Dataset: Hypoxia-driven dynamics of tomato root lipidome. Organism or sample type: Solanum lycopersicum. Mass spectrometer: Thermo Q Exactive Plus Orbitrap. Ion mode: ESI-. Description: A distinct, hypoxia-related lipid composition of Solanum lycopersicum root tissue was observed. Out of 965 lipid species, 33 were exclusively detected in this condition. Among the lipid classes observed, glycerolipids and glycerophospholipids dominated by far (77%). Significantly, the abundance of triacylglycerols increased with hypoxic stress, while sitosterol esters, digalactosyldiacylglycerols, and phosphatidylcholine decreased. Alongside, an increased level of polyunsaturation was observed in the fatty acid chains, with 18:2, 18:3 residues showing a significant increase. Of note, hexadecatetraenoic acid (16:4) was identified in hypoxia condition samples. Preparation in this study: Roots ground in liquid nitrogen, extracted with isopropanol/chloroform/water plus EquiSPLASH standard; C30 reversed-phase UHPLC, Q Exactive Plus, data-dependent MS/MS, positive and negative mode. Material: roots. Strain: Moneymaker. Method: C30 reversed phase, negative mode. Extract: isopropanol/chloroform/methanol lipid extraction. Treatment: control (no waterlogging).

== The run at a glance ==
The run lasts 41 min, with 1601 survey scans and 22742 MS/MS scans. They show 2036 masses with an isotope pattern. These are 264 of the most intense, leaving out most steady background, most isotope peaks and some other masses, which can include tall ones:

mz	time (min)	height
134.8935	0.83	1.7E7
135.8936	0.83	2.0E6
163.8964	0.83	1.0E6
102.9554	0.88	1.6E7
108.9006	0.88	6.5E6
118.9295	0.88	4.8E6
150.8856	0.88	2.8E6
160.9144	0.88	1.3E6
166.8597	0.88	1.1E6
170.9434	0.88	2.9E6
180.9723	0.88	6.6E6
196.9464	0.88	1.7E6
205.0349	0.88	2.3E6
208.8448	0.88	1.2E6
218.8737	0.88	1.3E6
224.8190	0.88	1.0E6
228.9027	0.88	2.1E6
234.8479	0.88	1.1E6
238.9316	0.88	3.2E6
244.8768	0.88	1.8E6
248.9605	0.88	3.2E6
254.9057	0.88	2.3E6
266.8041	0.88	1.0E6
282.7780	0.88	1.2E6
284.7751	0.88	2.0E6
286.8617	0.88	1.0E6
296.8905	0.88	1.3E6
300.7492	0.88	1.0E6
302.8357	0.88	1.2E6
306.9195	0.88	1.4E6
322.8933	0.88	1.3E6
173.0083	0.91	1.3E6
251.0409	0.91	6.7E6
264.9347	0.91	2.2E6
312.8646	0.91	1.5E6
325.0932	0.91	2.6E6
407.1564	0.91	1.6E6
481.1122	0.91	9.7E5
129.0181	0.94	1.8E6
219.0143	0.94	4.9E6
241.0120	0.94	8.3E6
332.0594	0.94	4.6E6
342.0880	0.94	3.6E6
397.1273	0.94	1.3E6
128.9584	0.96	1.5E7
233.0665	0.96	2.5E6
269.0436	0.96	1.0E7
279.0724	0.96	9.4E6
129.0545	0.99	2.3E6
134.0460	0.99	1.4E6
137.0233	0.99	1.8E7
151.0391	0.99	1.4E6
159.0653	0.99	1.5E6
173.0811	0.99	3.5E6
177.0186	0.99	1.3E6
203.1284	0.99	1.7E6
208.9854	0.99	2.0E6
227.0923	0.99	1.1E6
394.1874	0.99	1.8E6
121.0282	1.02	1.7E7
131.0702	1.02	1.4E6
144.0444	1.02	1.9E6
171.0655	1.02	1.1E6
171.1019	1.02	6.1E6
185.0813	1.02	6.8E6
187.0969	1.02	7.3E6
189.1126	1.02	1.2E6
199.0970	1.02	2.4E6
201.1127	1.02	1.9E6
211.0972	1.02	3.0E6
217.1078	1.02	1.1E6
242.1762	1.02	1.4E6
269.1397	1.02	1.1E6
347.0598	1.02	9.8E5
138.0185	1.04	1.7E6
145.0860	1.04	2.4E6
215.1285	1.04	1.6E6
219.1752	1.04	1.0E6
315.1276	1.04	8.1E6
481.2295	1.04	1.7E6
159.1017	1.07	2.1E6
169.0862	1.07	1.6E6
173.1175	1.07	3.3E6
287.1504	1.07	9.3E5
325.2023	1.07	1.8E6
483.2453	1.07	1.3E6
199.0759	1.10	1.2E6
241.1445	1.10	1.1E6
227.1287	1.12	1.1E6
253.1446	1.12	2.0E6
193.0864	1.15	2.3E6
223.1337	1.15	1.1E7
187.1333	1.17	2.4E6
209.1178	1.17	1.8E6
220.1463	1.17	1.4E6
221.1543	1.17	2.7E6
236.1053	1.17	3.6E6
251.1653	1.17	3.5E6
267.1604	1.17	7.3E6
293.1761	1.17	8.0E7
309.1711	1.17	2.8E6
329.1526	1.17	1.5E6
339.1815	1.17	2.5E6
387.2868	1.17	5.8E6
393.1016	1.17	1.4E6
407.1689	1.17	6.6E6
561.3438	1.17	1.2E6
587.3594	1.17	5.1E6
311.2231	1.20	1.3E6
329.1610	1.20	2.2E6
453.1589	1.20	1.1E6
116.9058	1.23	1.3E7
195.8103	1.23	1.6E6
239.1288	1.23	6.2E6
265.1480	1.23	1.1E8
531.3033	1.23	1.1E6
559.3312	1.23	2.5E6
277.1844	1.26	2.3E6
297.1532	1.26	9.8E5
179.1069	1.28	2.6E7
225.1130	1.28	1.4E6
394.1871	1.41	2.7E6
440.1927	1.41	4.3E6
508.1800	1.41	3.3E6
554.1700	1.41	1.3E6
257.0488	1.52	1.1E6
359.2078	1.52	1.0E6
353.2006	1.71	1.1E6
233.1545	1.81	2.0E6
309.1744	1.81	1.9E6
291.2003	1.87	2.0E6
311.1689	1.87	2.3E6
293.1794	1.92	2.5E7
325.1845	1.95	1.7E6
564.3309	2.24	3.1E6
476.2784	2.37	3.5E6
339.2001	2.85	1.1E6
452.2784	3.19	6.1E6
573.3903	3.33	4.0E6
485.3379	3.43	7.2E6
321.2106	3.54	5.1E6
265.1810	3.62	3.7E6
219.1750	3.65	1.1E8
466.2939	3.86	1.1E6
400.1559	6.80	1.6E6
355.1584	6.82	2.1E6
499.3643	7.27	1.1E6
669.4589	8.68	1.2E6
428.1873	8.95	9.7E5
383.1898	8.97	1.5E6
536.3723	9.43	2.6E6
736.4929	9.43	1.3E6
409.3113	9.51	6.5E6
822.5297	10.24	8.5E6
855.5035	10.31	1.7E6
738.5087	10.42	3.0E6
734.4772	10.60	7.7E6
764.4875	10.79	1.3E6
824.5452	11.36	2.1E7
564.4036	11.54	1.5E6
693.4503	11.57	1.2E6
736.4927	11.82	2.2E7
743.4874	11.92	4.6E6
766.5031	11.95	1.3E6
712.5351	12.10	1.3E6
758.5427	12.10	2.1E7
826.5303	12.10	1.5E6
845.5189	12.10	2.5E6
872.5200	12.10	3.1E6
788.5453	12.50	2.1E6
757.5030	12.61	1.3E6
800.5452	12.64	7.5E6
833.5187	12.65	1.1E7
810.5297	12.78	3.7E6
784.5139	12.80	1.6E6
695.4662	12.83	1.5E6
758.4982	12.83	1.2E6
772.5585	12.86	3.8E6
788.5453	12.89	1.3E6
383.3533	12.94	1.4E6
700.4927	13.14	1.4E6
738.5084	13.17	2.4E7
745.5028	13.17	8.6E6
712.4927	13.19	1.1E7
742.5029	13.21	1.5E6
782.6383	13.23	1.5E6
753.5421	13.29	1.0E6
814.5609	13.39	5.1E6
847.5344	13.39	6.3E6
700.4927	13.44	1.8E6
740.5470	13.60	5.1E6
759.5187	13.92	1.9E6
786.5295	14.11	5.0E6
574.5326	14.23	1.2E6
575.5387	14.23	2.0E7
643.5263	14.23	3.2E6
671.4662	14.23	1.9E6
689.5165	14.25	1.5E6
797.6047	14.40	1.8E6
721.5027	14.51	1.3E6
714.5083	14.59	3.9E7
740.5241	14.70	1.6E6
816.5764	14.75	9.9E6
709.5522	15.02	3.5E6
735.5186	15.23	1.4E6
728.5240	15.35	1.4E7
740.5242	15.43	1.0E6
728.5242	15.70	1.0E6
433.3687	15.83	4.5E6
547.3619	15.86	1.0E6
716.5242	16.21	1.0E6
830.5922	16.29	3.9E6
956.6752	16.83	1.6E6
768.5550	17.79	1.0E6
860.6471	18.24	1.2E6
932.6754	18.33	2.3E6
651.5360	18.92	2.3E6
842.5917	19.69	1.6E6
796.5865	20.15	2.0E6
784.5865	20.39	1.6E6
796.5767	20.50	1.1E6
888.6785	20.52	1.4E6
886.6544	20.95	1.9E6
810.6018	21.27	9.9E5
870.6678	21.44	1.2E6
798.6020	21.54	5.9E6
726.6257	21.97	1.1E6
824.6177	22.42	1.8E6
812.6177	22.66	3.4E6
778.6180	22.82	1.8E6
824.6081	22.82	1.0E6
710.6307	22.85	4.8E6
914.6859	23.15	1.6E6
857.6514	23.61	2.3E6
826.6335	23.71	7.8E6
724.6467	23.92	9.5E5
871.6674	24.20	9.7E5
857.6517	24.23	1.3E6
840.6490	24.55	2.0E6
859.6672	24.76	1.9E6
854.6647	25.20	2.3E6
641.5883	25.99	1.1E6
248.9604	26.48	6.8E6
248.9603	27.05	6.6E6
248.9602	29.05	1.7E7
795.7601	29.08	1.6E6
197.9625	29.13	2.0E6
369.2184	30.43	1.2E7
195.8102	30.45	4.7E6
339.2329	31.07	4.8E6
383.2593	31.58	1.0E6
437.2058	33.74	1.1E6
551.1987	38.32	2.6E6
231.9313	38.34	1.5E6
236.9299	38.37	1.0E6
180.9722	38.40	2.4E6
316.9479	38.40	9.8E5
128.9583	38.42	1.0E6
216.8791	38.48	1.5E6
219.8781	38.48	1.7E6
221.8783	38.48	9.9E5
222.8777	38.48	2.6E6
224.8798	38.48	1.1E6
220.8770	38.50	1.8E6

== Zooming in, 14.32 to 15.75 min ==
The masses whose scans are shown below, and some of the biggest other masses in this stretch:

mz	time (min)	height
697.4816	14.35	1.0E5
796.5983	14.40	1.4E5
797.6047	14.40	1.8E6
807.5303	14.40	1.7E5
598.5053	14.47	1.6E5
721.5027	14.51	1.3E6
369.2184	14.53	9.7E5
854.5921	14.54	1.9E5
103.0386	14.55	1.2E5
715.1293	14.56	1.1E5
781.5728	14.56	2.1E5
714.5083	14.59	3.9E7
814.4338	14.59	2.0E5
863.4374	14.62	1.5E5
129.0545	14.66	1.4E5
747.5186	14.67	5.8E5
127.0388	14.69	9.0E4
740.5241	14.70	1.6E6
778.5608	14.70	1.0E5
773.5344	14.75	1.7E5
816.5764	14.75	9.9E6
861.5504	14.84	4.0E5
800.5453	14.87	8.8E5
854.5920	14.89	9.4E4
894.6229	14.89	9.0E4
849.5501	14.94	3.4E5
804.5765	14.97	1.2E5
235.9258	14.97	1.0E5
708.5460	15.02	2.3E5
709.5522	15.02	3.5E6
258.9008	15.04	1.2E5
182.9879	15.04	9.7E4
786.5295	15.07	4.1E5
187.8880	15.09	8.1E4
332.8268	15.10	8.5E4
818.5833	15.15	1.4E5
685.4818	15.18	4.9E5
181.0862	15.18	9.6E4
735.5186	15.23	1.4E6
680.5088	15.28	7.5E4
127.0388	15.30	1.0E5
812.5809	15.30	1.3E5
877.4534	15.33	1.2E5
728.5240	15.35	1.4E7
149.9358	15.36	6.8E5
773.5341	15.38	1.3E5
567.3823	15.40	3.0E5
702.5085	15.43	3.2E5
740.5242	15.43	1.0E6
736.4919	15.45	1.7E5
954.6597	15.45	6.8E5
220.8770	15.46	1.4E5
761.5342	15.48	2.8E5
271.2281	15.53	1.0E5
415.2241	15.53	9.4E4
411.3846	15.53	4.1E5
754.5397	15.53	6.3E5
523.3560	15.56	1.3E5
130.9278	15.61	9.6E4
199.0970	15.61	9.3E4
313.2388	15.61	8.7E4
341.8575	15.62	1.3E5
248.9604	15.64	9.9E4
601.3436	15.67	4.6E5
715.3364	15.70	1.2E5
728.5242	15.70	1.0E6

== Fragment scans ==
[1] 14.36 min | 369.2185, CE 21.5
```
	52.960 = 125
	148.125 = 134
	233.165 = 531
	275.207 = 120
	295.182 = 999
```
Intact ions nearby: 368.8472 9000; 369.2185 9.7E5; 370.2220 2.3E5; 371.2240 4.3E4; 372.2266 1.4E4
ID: Ion formula probably C22H29N2O3-.
Fragment ions: 295.182: C19H23N2O- loss of C3H6O2 | 233.165: C14H21N2O-

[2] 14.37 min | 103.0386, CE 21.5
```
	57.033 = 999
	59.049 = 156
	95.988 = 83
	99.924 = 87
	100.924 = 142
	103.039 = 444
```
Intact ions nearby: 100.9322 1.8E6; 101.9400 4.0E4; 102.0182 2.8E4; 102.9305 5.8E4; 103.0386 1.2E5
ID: Losses from the precursor: CO2 to 59.049, CH2O2 to 57.033.

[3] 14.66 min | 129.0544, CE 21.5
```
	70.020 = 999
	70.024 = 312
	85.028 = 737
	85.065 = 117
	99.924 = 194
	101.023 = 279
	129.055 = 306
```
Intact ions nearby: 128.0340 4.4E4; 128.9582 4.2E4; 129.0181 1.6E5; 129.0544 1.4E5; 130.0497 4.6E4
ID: No confident match or formula. The spectrum may be mixed.

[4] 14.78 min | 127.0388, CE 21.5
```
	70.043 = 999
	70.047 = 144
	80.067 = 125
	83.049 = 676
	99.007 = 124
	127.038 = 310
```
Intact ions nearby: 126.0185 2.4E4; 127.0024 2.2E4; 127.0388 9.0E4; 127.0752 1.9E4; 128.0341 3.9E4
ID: Losses from the precursor: C2H4 to 99.007, CO2 to 83.049.

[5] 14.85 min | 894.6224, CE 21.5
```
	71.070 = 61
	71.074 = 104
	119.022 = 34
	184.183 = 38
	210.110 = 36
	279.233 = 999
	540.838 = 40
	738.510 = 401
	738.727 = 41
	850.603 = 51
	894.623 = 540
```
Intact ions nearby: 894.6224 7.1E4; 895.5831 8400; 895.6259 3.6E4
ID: Tentatively the lipid PS 44:4 (C50H90NO10P, [M-H]-).
Fragment ions: 894.623: C50H89NO10P- (precursor) | 738.510: C41H73NO8P- | 279.233: C18H31O2-

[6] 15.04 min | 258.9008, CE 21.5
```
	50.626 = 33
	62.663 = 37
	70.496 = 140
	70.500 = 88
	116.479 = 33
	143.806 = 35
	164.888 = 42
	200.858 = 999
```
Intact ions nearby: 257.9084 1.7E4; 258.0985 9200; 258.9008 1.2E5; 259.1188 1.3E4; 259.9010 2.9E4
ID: Likely inorganic or metal-containing ion. A better scan would help confirm this.

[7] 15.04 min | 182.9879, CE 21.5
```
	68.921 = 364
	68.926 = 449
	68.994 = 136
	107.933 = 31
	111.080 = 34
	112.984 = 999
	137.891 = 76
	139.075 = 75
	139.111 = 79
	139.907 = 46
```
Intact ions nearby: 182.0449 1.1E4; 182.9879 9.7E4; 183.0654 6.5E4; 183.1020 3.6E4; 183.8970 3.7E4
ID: Likely inorganic or metal-containing ion. The spectrum may be mixed.

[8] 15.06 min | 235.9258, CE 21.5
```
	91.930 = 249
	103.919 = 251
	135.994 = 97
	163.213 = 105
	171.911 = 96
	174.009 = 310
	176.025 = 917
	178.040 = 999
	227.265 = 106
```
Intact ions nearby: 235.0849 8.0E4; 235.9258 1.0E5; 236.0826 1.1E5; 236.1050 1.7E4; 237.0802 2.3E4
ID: Likely inorganic or metal-containing ion. A better scan would help confirm this. The spectrum may be mixed.

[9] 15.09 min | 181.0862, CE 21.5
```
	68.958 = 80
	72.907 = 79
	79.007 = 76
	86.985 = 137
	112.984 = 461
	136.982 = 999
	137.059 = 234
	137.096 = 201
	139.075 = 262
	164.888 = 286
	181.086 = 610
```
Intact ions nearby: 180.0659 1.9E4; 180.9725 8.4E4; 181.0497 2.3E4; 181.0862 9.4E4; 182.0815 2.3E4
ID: Unassigned. The spectrum may be mixed.

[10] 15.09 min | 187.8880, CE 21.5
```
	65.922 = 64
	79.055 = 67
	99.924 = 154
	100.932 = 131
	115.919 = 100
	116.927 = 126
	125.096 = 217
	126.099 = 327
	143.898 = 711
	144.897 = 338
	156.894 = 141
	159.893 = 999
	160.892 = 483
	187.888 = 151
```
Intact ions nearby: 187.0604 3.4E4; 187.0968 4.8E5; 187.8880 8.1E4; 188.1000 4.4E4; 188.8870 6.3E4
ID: Likely inorganic or metal-containing ion.

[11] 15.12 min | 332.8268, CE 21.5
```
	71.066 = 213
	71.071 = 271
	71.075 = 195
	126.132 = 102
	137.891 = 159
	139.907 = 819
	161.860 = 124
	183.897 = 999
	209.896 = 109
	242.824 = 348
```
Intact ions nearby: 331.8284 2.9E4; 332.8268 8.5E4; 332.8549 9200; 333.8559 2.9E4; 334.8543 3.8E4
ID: Likely inorganic or metal-containing ion.

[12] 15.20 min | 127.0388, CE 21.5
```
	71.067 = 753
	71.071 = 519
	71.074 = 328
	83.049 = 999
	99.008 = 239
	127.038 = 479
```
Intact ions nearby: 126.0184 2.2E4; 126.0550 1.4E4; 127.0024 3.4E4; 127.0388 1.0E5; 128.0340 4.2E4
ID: Losses from the precursor: C2H4 to 99.008, CO2 to 83.049.

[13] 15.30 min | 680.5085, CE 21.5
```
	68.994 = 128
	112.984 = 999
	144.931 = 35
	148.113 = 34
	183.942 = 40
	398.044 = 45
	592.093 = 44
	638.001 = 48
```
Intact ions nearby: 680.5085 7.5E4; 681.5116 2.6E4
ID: Ion formula probably C37H71NNaO8-. Another ion of the same compound would help confirm this.

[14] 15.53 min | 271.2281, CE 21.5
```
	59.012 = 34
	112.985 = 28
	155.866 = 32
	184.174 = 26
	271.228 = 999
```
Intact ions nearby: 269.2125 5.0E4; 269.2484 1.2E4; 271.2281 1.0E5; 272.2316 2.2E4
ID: Ion formula probably C16H31O3-.

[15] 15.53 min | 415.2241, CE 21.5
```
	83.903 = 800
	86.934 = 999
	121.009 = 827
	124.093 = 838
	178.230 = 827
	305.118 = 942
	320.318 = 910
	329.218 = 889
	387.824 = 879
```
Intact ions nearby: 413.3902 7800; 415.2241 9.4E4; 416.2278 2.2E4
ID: Ion formula probably C23H31N2O5-. Another ion of the same compound would help confirm this. Much of the strong signal is not assigned to this ion.

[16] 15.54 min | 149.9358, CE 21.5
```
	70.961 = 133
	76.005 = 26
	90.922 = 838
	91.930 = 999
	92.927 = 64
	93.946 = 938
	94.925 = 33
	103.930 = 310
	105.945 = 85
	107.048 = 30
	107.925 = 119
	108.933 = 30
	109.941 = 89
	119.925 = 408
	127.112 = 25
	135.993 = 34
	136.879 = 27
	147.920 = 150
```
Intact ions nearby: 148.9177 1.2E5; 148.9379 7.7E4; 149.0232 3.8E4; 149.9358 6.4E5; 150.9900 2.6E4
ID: Likely inorganic or metal-containing ion.

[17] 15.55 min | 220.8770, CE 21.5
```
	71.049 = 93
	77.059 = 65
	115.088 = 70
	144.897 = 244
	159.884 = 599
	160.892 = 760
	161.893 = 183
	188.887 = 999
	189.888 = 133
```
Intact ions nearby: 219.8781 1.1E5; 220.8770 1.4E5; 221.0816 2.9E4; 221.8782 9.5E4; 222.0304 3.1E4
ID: Likely inorganic or metal-containing ion.

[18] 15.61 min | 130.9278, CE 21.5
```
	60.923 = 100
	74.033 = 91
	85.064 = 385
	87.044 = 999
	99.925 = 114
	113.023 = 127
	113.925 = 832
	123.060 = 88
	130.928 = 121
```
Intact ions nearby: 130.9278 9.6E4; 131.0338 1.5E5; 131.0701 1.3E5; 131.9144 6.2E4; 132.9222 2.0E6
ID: Likely inorganic or metal-containing ion. The spectrum may be mixed.

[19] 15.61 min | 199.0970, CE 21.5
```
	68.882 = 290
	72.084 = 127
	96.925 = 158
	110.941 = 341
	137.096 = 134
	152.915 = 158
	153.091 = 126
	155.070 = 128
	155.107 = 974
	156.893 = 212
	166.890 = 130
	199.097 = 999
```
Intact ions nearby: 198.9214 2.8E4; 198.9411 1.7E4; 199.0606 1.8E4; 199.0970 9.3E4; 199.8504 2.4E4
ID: Losses from the precursor: CO2 to 155.107, CH2O2 to 153.091.

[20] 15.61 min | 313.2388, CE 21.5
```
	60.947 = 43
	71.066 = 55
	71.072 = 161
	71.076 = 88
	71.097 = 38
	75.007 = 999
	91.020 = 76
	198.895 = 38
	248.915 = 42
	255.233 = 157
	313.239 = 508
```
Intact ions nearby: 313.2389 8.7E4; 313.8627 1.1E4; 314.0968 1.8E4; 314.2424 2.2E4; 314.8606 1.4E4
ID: Likely formula C18H34O4 ([M-H]-, ion C18H33O4-). Much of the strong signal is not assigned to this ion.

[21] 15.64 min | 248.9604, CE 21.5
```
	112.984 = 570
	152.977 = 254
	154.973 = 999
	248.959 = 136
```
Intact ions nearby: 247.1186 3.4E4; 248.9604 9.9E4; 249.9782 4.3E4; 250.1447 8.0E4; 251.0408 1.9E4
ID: Likely inorganic or metal-containing ion.

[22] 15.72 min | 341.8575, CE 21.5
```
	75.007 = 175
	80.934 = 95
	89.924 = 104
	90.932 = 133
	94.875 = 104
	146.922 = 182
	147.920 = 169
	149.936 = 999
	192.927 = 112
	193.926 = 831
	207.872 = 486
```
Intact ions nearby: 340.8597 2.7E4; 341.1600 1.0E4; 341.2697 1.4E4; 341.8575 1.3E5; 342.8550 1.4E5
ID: Likely inorganic or metal-containing ion.

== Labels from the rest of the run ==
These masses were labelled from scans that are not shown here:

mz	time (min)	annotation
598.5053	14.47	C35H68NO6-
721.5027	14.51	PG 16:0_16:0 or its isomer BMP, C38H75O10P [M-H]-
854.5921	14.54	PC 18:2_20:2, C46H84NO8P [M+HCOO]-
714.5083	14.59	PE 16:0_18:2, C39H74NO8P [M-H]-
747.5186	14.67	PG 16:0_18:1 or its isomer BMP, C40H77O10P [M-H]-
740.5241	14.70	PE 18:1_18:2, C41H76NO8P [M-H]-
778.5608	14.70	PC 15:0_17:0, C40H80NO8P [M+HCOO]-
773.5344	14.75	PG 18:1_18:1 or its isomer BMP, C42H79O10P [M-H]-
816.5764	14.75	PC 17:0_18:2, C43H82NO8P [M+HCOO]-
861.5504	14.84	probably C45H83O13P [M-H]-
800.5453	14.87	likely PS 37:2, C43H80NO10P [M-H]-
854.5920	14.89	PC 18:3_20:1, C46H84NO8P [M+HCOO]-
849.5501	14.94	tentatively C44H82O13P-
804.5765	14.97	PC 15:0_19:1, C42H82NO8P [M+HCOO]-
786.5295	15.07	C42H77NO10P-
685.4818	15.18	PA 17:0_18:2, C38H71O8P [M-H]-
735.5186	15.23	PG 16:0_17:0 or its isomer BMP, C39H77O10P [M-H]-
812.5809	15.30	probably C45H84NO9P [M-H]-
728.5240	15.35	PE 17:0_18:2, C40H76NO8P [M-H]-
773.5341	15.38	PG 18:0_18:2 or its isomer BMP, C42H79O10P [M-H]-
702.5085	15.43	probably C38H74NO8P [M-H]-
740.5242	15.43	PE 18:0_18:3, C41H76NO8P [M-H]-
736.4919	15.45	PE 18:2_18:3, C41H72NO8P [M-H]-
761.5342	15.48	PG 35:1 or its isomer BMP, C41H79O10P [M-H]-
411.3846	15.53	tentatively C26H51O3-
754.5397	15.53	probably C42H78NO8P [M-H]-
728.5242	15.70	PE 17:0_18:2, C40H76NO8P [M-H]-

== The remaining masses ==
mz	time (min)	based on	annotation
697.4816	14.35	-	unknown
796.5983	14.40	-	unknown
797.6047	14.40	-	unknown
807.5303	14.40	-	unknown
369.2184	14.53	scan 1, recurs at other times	tentatively C22H29N2O3- (perhaps background, or a peak's tail)
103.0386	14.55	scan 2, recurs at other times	unknown (perhaps background, or a peak's tail)
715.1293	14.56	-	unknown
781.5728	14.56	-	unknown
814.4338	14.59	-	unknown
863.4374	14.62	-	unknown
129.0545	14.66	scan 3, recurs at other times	unknown (perhaps background, or a peak's tail)
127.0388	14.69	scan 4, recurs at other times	unknown (perhaps background, or a peak's tail)
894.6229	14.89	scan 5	tentatively PS 44:4, C50H90NO10P [M-H]-
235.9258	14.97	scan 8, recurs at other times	probably an inorganic or metal-containing ion (perhaps background, or a peak's tail)
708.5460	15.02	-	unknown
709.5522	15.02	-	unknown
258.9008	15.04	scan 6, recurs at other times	probably an inorganic or metal-containing ion (perhaps background, or a peak's tail)
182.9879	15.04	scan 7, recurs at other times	probably an inorganic or metal-containing ion (perhaps background, or a peak's tail)
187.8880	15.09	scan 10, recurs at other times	probably an inorganic or metal-containing ion (perhaps background, or a peak's tail)
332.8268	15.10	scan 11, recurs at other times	probably an inorganic or metal-containing ion (perhaps background, or a peak's tail)
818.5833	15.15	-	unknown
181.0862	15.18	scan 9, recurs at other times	unknown (perhaps background, or a peak's tail)
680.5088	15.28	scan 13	tentatively C37H71NNaO8-
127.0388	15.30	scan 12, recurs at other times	unknown (perhaps background, or a peak's tail)
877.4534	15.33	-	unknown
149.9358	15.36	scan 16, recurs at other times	probably an inorganic or metal-containing ion (perhaps background, or a peak's tail)
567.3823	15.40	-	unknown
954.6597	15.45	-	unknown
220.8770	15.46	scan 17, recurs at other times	probably an inorganic or metal-containing ion (perhaps background, or a peak's tail)
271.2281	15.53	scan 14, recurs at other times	tentatively C16H31O3- (perhaps background, or a peak's tail)
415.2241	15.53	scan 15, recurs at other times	tentatively C23H31N2O5- (the spectrum may be mixed) (perhaps background, or a peak's tail)
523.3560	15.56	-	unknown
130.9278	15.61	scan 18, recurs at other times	probably an inorganic or metal-containing ion (perhaps background, or a peak's tail)
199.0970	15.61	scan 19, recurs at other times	unknown (perhaps background, or a peak's tail)
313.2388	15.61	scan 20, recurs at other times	probably C18H34O4 [M-H]- (the spectrum may be mixed) (perhaps background, or a peak's tail)
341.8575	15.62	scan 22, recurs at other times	probably an inorganic or metal-containing ion (perhaps background, or a peak's tail)
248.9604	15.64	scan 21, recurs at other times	probably an inorganic or metal-containing ion (perhaps background, or a peak's tail)
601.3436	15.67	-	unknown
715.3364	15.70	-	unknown